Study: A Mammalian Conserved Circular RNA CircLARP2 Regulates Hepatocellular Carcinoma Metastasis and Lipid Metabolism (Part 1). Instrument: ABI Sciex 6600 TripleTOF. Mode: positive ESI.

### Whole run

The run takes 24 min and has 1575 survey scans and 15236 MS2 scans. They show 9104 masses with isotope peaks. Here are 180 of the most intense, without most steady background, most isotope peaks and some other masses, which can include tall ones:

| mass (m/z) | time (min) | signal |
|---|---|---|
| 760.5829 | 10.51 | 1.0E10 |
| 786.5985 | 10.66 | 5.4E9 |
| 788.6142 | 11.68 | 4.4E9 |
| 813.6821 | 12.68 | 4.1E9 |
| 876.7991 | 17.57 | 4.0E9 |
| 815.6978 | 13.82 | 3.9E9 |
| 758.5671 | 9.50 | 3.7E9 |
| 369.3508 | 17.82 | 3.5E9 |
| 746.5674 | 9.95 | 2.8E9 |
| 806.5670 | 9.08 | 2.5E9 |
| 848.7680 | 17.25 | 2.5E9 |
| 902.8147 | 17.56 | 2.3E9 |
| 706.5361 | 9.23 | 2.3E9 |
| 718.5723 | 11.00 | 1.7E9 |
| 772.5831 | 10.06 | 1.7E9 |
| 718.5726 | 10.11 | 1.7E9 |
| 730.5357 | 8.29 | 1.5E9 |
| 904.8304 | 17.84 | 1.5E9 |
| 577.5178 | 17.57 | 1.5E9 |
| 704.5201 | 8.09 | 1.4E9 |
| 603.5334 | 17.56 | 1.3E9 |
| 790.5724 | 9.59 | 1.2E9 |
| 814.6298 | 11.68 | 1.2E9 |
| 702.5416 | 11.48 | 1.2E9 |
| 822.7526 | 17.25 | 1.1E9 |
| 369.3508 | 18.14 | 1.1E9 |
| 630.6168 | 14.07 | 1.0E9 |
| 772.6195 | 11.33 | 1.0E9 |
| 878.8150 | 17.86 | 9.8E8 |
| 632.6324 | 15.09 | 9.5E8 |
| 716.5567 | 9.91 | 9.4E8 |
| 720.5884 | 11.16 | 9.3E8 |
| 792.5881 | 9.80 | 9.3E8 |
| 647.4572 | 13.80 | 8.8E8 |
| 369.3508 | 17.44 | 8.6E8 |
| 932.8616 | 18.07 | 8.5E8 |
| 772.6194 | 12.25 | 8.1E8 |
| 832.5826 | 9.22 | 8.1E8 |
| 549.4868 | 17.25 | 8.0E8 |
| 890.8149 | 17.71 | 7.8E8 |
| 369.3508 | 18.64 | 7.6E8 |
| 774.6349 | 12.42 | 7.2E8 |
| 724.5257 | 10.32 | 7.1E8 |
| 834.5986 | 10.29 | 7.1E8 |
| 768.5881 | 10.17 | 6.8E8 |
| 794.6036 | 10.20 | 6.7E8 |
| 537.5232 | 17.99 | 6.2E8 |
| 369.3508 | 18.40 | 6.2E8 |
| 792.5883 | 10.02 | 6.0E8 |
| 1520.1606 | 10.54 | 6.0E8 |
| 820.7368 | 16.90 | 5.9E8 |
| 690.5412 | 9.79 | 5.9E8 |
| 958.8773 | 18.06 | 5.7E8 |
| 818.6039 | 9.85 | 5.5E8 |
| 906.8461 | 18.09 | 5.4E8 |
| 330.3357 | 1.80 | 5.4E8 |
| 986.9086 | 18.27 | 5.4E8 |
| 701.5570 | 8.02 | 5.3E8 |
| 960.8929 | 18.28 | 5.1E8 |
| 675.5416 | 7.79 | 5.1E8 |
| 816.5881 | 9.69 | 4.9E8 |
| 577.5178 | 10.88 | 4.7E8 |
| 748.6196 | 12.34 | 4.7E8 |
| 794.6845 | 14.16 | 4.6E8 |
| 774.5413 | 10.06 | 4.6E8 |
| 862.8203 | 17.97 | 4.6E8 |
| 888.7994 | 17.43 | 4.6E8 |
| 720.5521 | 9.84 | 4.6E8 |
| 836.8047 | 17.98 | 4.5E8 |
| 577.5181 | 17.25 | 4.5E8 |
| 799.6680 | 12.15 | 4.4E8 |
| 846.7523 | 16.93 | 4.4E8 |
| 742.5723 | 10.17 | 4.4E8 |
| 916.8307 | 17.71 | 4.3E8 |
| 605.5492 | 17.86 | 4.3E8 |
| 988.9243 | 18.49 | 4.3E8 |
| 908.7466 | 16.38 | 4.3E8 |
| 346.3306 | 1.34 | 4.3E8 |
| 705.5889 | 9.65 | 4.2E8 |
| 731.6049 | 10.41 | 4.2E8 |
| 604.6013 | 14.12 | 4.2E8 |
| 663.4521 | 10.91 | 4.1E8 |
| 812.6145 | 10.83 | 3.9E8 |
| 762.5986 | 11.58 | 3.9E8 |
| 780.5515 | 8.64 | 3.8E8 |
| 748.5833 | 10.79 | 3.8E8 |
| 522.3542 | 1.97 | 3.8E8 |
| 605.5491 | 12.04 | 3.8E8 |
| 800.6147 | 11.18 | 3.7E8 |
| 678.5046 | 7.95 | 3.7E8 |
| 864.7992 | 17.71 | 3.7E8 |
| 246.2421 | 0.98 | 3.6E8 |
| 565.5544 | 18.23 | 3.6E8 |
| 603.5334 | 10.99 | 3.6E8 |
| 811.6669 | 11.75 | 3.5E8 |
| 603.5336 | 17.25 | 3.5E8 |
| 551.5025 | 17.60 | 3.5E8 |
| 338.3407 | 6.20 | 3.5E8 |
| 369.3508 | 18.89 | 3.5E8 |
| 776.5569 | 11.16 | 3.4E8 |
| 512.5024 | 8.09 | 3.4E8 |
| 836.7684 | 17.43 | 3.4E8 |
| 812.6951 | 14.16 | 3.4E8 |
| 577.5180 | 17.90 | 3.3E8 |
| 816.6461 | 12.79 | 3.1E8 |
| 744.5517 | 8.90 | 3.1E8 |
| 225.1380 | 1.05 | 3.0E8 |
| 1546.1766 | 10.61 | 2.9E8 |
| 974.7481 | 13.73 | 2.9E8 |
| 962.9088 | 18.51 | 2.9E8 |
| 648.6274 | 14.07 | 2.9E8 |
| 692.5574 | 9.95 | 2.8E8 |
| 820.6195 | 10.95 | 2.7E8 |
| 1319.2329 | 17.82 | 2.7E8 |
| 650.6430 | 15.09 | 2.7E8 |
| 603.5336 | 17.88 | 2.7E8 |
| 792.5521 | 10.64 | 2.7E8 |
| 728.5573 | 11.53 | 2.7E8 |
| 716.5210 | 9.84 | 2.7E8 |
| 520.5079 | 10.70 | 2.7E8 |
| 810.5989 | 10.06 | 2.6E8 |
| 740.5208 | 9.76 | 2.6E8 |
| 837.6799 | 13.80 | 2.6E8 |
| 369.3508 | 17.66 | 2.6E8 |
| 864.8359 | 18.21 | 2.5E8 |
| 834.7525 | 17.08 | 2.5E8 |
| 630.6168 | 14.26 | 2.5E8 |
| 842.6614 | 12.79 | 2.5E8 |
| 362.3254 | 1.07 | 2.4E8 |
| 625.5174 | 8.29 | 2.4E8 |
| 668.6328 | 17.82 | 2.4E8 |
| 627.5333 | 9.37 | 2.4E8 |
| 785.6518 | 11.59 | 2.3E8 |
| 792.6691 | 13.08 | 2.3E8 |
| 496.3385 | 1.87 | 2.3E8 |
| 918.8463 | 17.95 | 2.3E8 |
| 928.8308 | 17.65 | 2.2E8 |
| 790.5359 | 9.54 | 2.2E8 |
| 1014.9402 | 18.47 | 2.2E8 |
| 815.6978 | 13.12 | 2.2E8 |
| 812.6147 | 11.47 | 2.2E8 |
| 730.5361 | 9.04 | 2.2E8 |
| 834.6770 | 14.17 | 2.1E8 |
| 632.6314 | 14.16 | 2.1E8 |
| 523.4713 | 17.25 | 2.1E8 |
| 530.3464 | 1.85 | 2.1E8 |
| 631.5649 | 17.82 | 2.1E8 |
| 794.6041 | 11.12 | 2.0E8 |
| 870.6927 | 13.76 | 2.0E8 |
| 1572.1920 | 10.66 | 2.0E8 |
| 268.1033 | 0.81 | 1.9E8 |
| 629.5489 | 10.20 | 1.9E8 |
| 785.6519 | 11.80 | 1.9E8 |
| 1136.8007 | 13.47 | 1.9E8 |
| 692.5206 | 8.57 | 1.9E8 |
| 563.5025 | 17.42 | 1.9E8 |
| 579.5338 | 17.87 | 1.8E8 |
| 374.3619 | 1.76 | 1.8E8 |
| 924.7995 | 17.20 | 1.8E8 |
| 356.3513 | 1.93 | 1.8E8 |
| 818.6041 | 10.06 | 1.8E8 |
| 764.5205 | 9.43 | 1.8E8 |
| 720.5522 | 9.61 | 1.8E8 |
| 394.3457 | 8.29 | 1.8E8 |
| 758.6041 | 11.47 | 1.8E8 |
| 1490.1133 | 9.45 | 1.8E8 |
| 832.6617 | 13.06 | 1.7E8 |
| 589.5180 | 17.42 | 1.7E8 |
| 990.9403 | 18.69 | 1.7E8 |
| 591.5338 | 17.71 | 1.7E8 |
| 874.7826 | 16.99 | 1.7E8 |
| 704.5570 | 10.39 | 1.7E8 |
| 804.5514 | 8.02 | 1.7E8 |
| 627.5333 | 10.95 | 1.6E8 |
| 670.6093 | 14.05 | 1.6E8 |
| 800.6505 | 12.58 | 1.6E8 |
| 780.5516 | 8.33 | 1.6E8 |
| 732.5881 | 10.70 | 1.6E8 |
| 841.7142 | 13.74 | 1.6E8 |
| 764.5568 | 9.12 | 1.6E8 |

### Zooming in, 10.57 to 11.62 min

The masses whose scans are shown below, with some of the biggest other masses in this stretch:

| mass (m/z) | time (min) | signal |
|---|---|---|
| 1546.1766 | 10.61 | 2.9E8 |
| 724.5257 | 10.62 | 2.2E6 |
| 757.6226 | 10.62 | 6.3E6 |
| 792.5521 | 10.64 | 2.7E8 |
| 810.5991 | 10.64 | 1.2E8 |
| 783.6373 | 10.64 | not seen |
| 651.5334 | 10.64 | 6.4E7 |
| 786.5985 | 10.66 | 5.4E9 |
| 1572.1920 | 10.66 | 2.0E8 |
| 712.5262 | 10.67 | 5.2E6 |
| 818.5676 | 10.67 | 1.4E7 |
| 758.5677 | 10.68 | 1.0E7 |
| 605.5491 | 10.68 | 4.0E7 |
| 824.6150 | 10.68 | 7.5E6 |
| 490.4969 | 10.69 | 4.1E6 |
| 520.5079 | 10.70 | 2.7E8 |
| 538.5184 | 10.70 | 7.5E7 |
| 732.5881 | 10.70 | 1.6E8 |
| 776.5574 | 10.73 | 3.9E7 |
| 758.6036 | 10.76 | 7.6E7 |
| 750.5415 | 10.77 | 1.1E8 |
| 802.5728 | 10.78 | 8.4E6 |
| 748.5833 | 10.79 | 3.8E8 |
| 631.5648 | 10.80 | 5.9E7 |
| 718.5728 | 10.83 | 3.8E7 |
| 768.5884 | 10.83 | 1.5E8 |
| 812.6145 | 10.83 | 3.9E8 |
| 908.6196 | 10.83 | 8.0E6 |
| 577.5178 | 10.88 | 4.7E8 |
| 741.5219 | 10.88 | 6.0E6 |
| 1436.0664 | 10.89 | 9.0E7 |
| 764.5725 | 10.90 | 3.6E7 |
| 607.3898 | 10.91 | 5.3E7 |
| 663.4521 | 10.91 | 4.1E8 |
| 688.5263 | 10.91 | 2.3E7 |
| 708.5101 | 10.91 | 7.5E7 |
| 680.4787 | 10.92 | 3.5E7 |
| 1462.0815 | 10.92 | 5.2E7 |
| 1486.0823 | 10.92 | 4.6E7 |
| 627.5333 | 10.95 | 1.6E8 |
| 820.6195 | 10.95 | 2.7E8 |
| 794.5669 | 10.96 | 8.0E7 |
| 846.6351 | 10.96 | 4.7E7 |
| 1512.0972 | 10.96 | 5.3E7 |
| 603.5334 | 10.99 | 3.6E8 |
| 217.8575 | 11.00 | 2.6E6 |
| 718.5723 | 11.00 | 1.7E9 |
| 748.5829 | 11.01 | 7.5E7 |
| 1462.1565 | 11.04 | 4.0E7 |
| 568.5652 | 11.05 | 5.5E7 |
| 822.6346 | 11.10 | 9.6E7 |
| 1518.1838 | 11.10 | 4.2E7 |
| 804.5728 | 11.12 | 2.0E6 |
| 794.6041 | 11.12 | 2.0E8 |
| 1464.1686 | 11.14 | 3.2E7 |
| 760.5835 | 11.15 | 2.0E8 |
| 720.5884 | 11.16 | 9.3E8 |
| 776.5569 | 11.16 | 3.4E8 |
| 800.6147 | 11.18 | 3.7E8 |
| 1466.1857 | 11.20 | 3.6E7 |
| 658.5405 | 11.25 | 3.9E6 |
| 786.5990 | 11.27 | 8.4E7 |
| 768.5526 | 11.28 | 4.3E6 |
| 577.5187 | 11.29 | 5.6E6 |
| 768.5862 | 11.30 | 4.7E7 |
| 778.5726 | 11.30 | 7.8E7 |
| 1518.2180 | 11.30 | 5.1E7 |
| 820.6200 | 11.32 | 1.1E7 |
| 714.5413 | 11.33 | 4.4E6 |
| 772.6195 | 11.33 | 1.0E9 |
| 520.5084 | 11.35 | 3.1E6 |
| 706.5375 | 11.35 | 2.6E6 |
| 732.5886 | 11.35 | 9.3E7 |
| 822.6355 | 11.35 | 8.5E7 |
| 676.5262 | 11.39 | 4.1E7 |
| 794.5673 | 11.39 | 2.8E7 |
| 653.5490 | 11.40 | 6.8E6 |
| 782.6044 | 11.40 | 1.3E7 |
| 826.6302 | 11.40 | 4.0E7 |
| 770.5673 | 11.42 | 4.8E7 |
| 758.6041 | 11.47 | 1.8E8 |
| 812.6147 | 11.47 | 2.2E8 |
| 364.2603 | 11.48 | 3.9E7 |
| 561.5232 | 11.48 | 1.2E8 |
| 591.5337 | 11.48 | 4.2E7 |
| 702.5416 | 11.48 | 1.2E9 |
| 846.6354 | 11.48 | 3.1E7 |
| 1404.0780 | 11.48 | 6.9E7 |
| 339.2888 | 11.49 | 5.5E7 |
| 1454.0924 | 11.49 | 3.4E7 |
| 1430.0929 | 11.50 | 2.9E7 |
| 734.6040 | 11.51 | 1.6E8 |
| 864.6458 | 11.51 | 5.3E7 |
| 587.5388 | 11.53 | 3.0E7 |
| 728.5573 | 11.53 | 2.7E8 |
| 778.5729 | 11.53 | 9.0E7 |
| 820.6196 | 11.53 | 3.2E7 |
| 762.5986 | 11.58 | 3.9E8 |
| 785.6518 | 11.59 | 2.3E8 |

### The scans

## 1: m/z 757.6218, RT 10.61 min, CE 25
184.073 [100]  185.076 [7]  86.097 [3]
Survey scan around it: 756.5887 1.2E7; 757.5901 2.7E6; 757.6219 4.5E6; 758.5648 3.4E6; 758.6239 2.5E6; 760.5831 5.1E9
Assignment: Fragments are those of a sphingomyelin. Mass fits SM 38:2;O2, C43H85N2O6P, as [M+H]+.
Assigned peaks:
- 184.073: C5H15NO4P+

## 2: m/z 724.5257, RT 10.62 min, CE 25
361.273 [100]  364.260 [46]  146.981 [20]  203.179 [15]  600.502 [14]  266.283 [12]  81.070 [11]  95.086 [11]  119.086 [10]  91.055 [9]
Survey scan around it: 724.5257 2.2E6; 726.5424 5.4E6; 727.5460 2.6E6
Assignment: Ion formula C41H75NO7P+; adduct and structure open. (p = 1.00). Class: Glycerophospholipids.
Assigned peaks:
- 364.260: C18H39NO4P+
- 361.273: C23H37O3+
- 203.179: C15H23+
- 119.086: C9H11+
- 95.086: C7H11+
- 91.055: C7H7+
- 81.070: C6H9+

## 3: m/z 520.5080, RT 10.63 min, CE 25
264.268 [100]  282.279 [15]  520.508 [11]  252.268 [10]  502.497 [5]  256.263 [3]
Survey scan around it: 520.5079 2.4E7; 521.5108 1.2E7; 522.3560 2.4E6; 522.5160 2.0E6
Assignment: The fragments point to ceramide: Cer 18:1;O2/16:0, C34H67NO3, [M+H-H2O]+. Double-bond positions are not determined.
Assigned peaks:
- 520.508: precursor
- 502.497: C34H64NO+ (loss of H2O)
- 282.279: C18H36NO+
- 264.268: C18H34N+
- 252.268: C17H34N+

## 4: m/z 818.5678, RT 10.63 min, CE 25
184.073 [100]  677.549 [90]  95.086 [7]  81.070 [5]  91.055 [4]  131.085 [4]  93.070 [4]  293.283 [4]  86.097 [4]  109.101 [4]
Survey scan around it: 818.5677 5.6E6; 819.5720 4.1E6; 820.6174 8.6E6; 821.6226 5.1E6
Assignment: Ion formula C47H81NO8P+; adduct and structure open. (p = 0.96). Class: Glycerophospholipids.
Assigned peaks:
- 184.073: C5H15NO4P+
- 131.085: C10H11+
- 95.086: C7H11+
- 93.070: C7H9+
- 91.055: C7H7+
- 81.070: C6H9+

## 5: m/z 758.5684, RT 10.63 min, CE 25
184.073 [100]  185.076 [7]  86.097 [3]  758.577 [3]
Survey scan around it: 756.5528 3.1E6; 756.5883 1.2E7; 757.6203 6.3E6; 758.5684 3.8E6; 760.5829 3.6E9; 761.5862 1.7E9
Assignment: Level 3: PC 34:2 | C42H80NO8P | [M+H]+. Only the total of carbons and double bonds is known.
Assigned peaks:
- 758.577: precursor
- 184.073: C5H15NO4P+

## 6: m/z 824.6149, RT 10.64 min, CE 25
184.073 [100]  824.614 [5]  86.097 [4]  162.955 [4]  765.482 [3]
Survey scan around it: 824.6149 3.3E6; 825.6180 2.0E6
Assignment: Ion formula C47H87NO8P+; adduct and structure open. (p = 0.99). Class: Glycerophospholipids.
Assigned peaks:
- 824.614: precursor
- 184.073: C5H15NO4P+
- 86.097: C5H12N+

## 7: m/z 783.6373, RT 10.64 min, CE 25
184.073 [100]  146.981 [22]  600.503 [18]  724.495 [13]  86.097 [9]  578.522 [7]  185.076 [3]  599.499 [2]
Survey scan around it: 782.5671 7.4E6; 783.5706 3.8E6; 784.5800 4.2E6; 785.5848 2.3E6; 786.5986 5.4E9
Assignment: Ion C45H88N2O6P+, likely [M+H]+ of C45H87N2O6P; structure open. (p = 0.97). Class: Sphingolipids.
Assigned peaks:
- 184.073: C5H15NO4P+
- 86.097: C5H12N+

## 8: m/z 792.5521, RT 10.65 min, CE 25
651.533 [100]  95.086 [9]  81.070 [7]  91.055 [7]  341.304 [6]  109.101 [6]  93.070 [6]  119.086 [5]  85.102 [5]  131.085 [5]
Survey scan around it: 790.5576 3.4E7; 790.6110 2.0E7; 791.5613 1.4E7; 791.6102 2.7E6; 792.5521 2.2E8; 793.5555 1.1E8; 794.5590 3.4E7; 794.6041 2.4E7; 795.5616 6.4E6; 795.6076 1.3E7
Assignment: phosphatidylethanolamine; PE 40:6; C45H78NO8P; [M+H]+. Sum composition; the individual chains are not resolved.
Assigned peaks:
- 131.085: C10H11+
- 119.086: C9H11+
- 109.101: C8H13+
- 95.086: C7H11+
- 93.070: C7H9+
- 91.055: C7H7+
- 85.102: C6H13+
- 81.070: C6H9+

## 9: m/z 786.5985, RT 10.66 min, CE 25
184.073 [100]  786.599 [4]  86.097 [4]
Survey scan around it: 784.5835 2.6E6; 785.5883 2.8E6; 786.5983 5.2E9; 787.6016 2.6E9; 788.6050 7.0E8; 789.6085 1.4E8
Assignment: Ion formula C44H85NO8P+; adduct and structure open. (p = 1.00). Class: Glycerophospholipids.
Assigned peaks:
- 786.599: precursor
- 184.073: C5H15NO4P+

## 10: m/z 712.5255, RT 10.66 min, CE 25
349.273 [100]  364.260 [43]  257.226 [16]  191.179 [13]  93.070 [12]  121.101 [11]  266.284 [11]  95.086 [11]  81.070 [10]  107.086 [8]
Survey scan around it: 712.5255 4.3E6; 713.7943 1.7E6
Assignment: Ion formula C40H75NO7P+; adduct and structure open. (p = 0.99). Class: Glycerophospholipids.
Assigned peaks:
- 364.260: C22H36O4+•
- 349.273: C22H37O3+
- 266.284: C18H36N+
- 257.226: C19H29+
- 191.179: C14H23+
- 121.101: C9H13+
- 107.086: C8H11+
- 95.086: C7H11+
- 93.070: C7H9+
- 81.070: C6H9+

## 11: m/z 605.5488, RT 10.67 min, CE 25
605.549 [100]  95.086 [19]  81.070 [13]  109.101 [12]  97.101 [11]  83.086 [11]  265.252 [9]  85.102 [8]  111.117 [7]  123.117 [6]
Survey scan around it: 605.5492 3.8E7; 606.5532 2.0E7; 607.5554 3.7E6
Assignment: Ion formula C39H73O4+; adduct and structure open. (p = 1.00). Class: Glycerolipids.
Assigned peaks:
- 605.549: precursor
- 265.252: C18H33O+
- 123.117: C9H15+
- 111.117: C8H15+
- 109.101: C8H13+
- 97.101: C7H13+
- 95.086: C7H11+
- 85.102: C6H13+
- 83.086: C6H11+
- 81.070: C6H9+

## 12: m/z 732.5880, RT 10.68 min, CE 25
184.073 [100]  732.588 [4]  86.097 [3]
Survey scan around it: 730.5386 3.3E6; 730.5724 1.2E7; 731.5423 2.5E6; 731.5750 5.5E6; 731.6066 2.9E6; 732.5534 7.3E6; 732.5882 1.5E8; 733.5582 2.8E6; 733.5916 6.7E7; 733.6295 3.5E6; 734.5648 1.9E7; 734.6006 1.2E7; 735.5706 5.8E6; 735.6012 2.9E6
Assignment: Ion C41H83NO7P+, likely [M+H]+ of C41H82NO7P; structure open. (p = 0.99). Class: Glycerophospholipids.
Assigned peaks:
- 732.588: precursor
- 184.073: C5H15NO4P+

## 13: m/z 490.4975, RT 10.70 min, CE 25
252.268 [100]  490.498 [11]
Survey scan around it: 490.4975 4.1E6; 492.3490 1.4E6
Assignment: Tentative composition C33H64NO+. (p = 0.59).
Assigned peaks:
- 490.498: precursor
- 252.268: C17H34N+

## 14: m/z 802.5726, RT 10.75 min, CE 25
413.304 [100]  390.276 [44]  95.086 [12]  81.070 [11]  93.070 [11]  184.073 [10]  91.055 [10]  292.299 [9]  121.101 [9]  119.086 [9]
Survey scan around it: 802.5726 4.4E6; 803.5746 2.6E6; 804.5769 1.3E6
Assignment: Ion formula C47H81NO7P+; adduct and structure open. (p = 0.97). Class: Glycerophospholipids.
Assigned peaks:
- 390.276: C20H41NO4P+
- 292.299: C20H38N+
- 184.073: C5H15NO4P+
- 121.101: C9H13+
- 119.086: C9H11+
- 95.086: C7H11+
- 93.070: C7H9+
- 91.055: C7H7+
- 81.070: C6H9+

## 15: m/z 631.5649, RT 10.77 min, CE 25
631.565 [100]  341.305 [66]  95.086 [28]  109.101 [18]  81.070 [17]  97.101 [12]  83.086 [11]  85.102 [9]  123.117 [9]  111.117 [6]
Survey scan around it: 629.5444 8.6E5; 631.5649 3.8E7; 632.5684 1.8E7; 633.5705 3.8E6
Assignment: Ion formula C41H75O4+; adduct and structure open. (p = 1.00). Class: Glycerolipids.
Assigned peaks:
- 631.565: precursor
- 341.305: C21H41O3+
- 123.117: C9H15+
- 111.117: C8H15+
- 109.101: C8H13+
- 97.101: C7H13+
- 95.086: C7H11+
- 85.102: C6H13+
- 83.086: C6H11+
- 81.070: C6H9+

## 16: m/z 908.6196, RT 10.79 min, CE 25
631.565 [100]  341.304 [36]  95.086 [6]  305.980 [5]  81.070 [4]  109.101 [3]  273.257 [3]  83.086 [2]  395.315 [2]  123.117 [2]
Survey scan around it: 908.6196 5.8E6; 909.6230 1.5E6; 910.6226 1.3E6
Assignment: phosphatidylinositol; PI 38:2; C47H87O13P; [M+NH4]+. Only the total of carbons and double bonds is known.
Assigned peaks:
- 631.565: C41H75O4+
- 341.304: C21H41O3+
- 95.086: C7H11+
- 81.070: C6H9+

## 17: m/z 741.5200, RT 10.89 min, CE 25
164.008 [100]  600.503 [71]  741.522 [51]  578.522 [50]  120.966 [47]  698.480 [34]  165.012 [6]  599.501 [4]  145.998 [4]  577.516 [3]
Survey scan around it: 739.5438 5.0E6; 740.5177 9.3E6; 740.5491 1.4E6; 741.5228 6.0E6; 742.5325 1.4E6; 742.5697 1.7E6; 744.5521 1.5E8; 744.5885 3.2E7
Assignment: Tentatively the lipid PE 34:1 (C39H76NO8P, [M+Na]+). What was isolated is the M+1 isotope of that ion. (p = 0.69)

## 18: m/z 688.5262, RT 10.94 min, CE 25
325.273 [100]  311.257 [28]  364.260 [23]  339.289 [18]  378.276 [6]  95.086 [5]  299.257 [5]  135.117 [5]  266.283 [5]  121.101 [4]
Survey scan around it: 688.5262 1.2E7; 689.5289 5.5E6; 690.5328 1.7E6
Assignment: Ion formula C38H75NO7P+; adduct and structure open.

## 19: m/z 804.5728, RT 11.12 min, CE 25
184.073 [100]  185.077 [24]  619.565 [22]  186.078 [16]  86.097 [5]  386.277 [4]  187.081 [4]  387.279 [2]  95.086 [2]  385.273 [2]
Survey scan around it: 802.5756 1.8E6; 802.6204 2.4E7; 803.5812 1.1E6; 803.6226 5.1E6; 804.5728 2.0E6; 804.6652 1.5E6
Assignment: Tentative composition C43H83NO10P+. (p = 0.63).
Assigned peaks:
- 619.565: C40H75O4+
- 184.073: C5H15NO4P+
- 86.097: C5H12N+

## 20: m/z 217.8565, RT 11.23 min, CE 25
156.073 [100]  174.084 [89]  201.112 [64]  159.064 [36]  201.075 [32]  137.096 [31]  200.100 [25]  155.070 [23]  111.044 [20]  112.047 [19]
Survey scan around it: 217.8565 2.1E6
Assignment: Not annotated.

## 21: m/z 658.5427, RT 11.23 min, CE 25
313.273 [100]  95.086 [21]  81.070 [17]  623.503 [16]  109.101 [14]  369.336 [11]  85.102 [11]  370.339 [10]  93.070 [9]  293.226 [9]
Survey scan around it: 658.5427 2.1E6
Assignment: Fragments with one fitting formula: 109.101 C8H13+, 95.086 C7H11+, 93.070 C7H9+, 85.102 C6H13+, 81.070 C6H9+. Formula candidates: C38H76NO5S+, score 0.13.

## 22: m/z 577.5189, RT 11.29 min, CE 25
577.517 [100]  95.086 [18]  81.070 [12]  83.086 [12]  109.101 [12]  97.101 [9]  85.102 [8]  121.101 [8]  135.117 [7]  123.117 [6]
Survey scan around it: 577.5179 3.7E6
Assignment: Ion C37H69O4+, likely [M+H-H2O]+ of C37H70O5; structure open. (p = 0.97). Class: Glycerolipids.
Assigned peaks:
- 577.517: precursor
- 135.117: C10H15+
- 123.117: C9H15+
- 121.101: C9H13+
- 109.101: C8H13+
- 97.101: C7H13+
- 95.086: C7H11+
- 85.102: C6H13+
- 83.086: C6H11+
- 81.070: C6H9+

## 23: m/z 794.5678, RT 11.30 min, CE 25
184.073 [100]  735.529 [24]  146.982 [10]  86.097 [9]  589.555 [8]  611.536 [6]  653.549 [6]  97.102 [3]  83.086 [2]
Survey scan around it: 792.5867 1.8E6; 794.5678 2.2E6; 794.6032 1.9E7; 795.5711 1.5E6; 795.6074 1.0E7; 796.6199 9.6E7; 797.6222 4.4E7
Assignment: Ion formula C45H81NO8P+; adduct and structure open. (p = 0.94). Class: Glycerophospholipids.
Assigned peaks:
- 589.555: C39H73O3+
- 184.073: C5H15NO4P+
- 86.097: C5H12N+

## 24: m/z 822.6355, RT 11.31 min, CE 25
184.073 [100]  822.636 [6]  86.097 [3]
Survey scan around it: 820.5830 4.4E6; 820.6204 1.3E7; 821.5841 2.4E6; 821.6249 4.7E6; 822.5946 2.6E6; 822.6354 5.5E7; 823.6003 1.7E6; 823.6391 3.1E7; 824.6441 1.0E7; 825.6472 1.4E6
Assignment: Ion C48H89NO7P+, likely [M+H]+ of C48H88NO7P; structure open. (p = 1.00). Class: Glycerophospholipids.
Assigned peaks:
- 822.636: precursor
- 184.073: C5H15NO4P+

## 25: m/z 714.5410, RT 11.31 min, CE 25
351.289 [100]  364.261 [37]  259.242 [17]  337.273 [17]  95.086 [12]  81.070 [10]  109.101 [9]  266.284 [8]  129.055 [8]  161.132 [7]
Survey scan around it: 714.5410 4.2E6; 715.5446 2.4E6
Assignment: Ion C40H77NO7P+, likely [M+H]+ of C40H76NO7P; structure open. (p = 0.98). Class: Glycerophospholipids.
Assigned peaks:
- 364.261: C18H39NO4P+
- 351.289: C22H39O3+
- 337.273: C21H37O3+
- 266.284: C18H36N+
- 259.242: C19H31+
- 161.132: C12H17+
- 129.055: C6H9O3+
- 109.101: C8H13+
- 95.086: C7H11+
- 81.070: C6H9+

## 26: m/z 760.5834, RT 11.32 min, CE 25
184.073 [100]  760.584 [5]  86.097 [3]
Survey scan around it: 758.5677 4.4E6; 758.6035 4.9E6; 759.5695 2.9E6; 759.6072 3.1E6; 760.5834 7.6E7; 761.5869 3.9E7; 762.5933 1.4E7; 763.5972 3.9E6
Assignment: Ion C42H83NO8P+, likely [M+H]+ of C42H82NO8P; structure open. (p = 0.94). Class: Glycerophospholipids.
Assigned peaks:
- 760.584: precursor
- 184.073: C5H15NO4P+

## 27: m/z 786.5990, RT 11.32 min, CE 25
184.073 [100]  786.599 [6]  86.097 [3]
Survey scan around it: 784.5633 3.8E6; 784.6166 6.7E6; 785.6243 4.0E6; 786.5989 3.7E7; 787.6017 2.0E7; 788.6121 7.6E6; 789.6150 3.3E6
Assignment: Ion formula C44H85NO8P+; adduct and structure open. (p = 1.00). Class: Glycerophospholipids.
Assigned peaks:
- 786.599: precursor
- 184.073: C5H15NO4P+

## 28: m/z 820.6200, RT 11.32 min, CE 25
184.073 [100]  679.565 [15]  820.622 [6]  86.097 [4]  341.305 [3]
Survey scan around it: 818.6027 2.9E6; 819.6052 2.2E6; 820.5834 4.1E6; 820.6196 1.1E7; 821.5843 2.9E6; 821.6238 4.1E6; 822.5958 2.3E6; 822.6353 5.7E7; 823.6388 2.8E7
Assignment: Level 3: PC O-40:6 | C48H86NO7P | [M+H]+.
Assigned peaks:
- 820.622: precursor
- 184.073: C5H15NO4P+

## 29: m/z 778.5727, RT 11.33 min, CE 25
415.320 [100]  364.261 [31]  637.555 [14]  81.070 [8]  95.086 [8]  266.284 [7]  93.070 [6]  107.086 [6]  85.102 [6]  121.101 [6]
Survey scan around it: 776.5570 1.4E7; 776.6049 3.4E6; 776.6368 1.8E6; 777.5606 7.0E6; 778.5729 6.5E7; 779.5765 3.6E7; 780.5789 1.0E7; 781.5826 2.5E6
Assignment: Ion C45H81NO7P+, likely [M+H]+ of C45H80NO7P; structure open. (p = 0.98). Class: Glycerophospholipids.
Assigned peaks:
- 415.320: C27H43O3+
- 364.261: C18H39NO4P+
- 266.284: C18H36N+
- 121.101: C9H13+
- 107.086: C8H11+
- 95.086: C7H11+
- 93.070: C7H9+
- 85.102: C6H13+
- 81.070: C6H9+

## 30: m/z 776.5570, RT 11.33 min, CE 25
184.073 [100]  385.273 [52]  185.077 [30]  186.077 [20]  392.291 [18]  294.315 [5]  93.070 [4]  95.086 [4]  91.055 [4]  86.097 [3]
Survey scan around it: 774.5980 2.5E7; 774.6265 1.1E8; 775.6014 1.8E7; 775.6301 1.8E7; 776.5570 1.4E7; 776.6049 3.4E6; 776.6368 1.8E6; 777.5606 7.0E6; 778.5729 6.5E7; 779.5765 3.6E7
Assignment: Ion formula C45H79NO7P+; adduct and structure open. (p = 0.99). Class: Glycerophospholipids.
Assigned peaks:
- 392.291: C24H40O4+•
- 294.315: C20H40N+
- 184.073: C5H15NO4P+

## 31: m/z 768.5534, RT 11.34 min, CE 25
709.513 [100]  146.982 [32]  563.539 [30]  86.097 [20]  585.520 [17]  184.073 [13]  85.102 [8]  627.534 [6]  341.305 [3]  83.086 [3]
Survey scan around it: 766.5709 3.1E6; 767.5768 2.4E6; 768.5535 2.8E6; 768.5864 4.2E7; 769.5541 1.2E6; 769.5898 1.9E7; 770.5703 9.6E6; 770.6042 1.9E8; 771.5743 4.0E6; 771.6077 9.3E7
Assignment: Tentative composition C43H79NO8P+. The spectrum may be mixed.

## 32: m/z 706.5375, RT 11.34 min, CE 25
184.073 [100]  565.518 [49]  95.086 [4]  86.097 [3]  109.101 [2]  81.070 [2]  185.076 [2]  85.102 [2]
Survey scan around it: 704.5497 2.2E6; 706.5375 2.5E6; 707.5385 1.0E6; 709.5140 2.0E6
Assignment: Ion formula C38H77NO8P+; adduct and structure open. (p = 1.00). Class: Glycerophospholipids.
Assigned peaks:
- 565.518: C36H69O4+
- 184.073: C5H15NO4P+

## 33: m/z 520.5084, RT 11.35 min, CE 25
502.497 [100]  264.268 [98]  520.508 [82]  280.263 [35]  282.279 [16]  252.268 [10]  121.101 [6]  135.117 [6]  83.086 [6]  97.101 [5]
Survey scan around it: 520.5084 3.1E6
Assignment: Level 3: Cer 18:1;O2/16:0 | C34H67NO3 | [M+H-H2O]+. Double-bond positions are not determined.
Assigned peaks:
- 520.508: precursor
- 502.497: C34H64NO+ (loss of H2O)
- 282.279: C18H36NO+
- 280.263: C18H34NO+
- 264.268: C18H34N+
- 252.268: C17H34N+
- 135.117: C10H15+
- 121.101: C9H13+
- 97.101: C7H13+
- 83.086: C6H11+

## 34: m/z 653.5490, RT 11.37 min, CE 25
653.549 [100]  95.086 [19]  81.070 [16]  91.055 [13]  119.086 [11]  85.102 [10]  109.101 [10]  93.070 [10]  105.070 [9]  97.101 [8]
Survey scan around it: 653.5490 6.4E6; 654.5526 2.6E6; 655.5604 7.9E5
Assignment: Ion formula C43H73O4+; adduct and structure open. (p = 0.91). Class: Glycerolipids.
Assigned peaks:
- 653.549: precursor
- 119.086: C9H11+
- 109.101: C8H13+
- 105.070: C8H9+
- 97.101: C7H13+
- 95.086: C7H11+
- 93.070: C7H9+
- 91.055: C7H7+
- 85.102: C6H13+
- 81.070: C6H9+

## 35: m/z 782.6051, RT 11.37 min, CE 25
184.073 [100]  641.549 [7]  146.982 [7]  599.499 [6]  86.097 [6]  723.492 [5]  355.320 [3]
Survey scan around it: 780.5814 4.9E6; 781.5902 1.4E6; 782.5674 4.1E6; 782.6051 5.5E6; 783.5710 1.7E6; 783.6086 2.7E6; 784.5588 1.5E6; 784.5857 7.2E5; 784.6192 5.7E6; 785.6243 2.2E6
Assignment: Tentative composition C45H85NO7P+.
Assigned peaks:
- 641.549: C42H73O4+
- 184.073: C5H15NO4P+
- 86.097: C5H12N+

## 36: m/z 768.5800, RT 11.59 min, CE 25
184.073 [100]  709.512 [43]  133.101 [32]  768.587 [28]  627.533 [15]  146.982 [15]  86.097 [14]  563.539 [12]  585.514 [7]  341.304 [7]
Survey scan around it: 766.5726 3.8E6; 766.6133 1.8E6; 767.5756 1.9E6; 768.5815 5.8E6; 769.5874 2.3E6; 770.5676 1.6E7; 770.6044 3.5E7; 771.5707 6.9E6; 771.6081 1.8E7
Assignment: Fragments with one fitting formula: 133.101 C10H13+, 86.097 C5H12N+.

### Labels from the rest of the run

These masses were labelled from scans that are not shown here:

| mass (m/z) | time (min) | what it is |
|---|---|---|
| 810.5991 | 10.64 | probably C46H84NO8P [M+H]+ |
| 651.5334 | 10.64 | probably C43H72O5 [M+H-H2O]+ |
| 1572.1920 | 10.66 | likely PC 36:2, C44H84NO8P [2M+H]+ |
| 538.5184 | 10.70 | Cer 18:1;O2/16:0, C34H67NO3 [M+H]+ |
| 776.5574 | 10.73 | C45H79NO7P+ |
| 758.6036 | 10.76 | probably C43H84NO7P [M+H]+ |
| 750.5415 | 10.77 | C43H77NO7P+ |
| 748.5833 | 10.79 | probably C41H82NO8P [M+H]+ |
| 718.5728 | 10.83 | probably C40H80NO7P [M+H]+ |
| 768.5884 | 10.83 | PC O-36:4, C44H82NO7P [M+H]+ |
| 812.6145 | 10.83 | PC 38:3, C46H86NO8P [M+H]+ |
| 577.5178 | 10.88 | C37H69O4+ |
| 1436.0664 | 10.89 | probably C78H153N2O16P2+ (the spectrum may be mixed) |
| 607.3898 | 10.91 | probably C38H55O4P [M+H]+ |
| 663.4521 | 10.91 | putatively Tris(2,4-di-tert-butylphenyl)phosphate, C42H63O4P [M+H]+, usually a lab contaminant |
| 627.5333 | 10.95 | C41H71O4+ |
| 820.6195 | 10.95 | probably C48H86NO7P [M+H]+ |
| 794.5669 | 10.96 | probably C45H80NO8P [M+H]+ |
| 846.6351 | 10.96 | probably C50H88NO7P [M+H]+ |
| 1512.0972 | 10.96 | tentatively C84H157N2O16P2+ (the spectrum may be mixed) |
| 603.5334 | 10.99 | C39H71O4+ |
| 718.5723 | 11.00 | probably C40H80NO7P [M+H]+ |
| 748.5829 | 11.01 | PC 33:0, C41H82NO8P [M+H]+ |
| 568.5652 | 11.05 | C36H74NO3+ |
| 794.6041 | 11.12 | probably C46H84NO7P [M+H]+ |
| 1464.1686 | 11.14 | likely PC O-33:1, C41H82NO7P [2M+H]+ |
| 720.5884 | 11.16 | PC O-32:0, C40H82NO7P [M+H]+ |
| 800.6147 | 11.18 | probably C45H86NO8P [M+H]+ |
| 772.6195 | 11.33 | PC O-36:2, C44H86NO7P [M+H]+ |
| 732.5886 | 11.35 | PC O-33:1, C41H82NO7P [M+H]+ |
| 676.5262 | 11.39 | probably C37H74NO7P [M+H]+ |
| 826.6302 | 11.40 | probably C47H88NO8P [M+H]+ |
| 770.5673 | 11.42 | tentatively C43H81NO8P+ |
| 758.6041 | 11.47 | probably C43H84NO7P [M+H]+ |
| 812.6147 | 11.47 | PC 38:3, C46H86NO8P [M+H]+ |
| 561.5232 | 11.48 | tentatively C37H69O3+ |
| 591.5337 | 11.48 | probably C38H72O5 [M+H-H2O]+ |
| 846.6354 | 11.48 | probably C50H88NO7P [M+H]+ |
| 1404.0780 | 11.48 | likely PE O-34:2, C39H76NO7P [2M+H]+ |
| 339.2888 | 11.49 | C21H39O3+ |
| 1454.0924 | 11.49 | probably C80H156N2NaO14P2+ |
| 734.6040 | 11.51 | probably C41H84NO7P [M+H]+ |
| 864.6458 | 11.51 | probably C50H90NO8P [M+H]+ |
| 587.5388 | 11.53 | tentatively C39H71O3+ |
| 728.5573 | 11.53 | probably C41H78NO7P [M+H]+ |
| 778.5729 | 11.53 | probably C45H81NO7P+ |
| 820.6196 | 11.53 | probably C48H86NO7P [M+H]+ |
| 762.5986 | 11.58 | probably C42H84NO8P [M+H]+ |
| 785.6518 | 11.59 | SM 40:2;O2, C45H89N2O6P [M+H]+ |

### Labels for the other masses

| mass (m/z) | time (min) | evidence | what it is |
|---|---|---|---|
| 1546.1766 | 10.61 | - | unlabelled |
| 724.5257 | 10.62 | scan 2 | C41H75NO7P+ |
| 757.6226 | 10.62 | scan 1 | SM 38:2;O2, C43H85N2O6P [M+H]+ |
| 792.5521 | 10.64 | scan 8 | PE 40:6, C45H78NO8P [M+H]+ |
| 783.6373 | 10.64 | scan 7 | probably C45H87N2O6P [M+H]+ (not in the survey scan, so doubtful) |
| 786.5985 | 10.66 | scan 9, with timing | probably [M+H]+ of the molecule that gives 1572.1920 (likely PC 36:2) |
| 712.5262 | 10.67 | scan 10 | C40H75NO7P+ |
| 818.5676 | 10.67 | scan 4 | C47H81NO8P+ |
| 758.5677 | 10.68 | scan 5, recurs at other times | PC 34:2, C42H80NO8P [M+H]+ (perhaps background, or a peak's tail) |
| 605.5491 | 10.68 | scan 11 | C39H73O4+ |
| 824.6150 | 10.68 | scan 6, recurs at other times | C47H87NO8P+ (perhaps background, or a peak's tail) |
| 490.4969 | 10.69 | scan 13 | tentatively C33H64NO+ |
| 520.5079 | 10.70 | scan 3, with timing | probably [M+H-H2O]+ of the molecule that gives 538.5184 (Cer 18:1;O2/16:0) |
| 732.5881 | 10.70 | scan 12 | probably C41H82NO7P [M+H]+ |
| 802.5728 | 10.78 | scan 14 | C47H81NO7P+ |
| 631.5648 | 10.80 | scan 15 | C41H75O4+ |
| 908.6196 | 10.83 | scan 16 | PI 38:2, C47H87O13P [M+NH4]+ |
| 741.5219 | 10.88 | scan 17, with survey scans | probably an isotope peak of 740.5181 |
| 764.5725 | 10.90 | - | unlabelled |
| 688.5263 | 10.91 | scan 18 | probably C38H75NO7P+ |
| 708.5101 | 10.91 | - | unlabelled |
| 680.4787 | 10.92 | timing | probably [M+NH4]+ of the molecule that gives 663.4521 (putatively Tris(2,4-di-tert-butylphenyl)phosphate), usually a lab contaminant |
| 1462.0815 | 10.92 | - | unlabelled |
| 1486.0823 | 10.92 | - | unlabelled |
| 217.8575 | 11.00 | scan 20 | unlabelled |
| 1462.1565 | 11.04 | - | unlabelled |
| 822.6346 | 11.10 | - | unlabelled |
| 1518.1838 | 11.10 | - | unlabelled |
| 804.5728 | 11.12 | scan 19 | tentatively C43H83NO10P+ |
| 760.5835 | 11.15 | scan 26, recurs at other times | probably C42H82NO8P [M+H]+ (perhaps background, or a peak's tail) |
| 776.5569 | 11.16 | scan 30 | C45H79NO7P+ |
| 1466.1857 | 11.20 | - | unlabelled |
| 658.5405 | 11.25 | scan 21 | unlabelled |
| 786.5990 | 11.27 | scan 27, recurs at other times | C44H85NO8P+ (perhaps background, or a peak's tail) |
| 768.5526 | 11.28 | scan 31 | tentatively C43H79NO8P+ (the spectrum may be mixed) |
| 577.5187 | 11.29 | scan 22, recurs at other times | probably C37H70O5 [M+H-H2O]+ (perhaps background, or a peak's tail) |
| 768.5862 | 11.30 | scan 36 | unlabelled |
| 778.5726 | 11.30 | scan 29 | probably C45H80NO7P [M+H]+ |
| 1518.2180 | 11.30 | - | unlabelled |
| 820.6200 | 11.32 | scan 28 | PC O-40:6, C48H86NO7P [M+H]+ |
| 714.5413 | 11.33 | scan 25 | probably C40H76NO7P [M+H]+ |
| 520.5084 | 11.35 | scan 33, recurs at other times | Cer 18:1;O2/16:0, C34H67NO3 [M+H-H2O]+ (perhaps background, or a peak's tail) |
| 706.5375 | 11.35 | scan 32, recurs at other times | C38H77NO8P+ (perhaps background, or a peak's tail) |
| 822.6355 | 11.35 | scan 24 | probably C48H88NO7P [M+H]+ |
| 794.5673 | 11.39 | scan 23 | C45H81NO8P+ |
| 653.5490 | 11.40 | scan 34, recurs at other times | C43H73O4+ (perhaps background, or a peak's tail) |
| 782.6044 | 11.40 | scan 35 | tentatively C45H85NO7P+ |
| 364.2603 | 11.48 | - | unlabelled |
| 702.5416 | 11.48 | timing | probably [M+H]+ of the molecule that gives 1404.0780 (likely PE O-34:2) |
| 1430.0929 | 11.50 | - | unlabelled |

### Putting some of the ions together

- At 10.66 min, 2 masses probably come from one molecule, likely PC 36:2 (C44H84NO8P): 1572.1920 [2M+H]+ and 786.5985 [M+H]+.
- At 10.70 min, 2 masses probably come from one molecule, Cer 18:1;O2/16:0 (C34H67NO3): 538.5184 [M+H]+ and 520.5079 [M+H-H2O]+.
- At 10.91 min, 2 masses probably come from one molecule, putatively Tris(2,4-di-tert-butylphenyl)phosphate (C42H63O4P), usually a lab contaminant: 663.4521 [M+H]+ and 680.4787 [M+NH4]+.
- At 11.48 min, 2 masses probably come from one molecule, likely PE O-34:2 (C39H76NO7P): 1404.0780 [2M+H]+ and 702.5416 [M+H]+.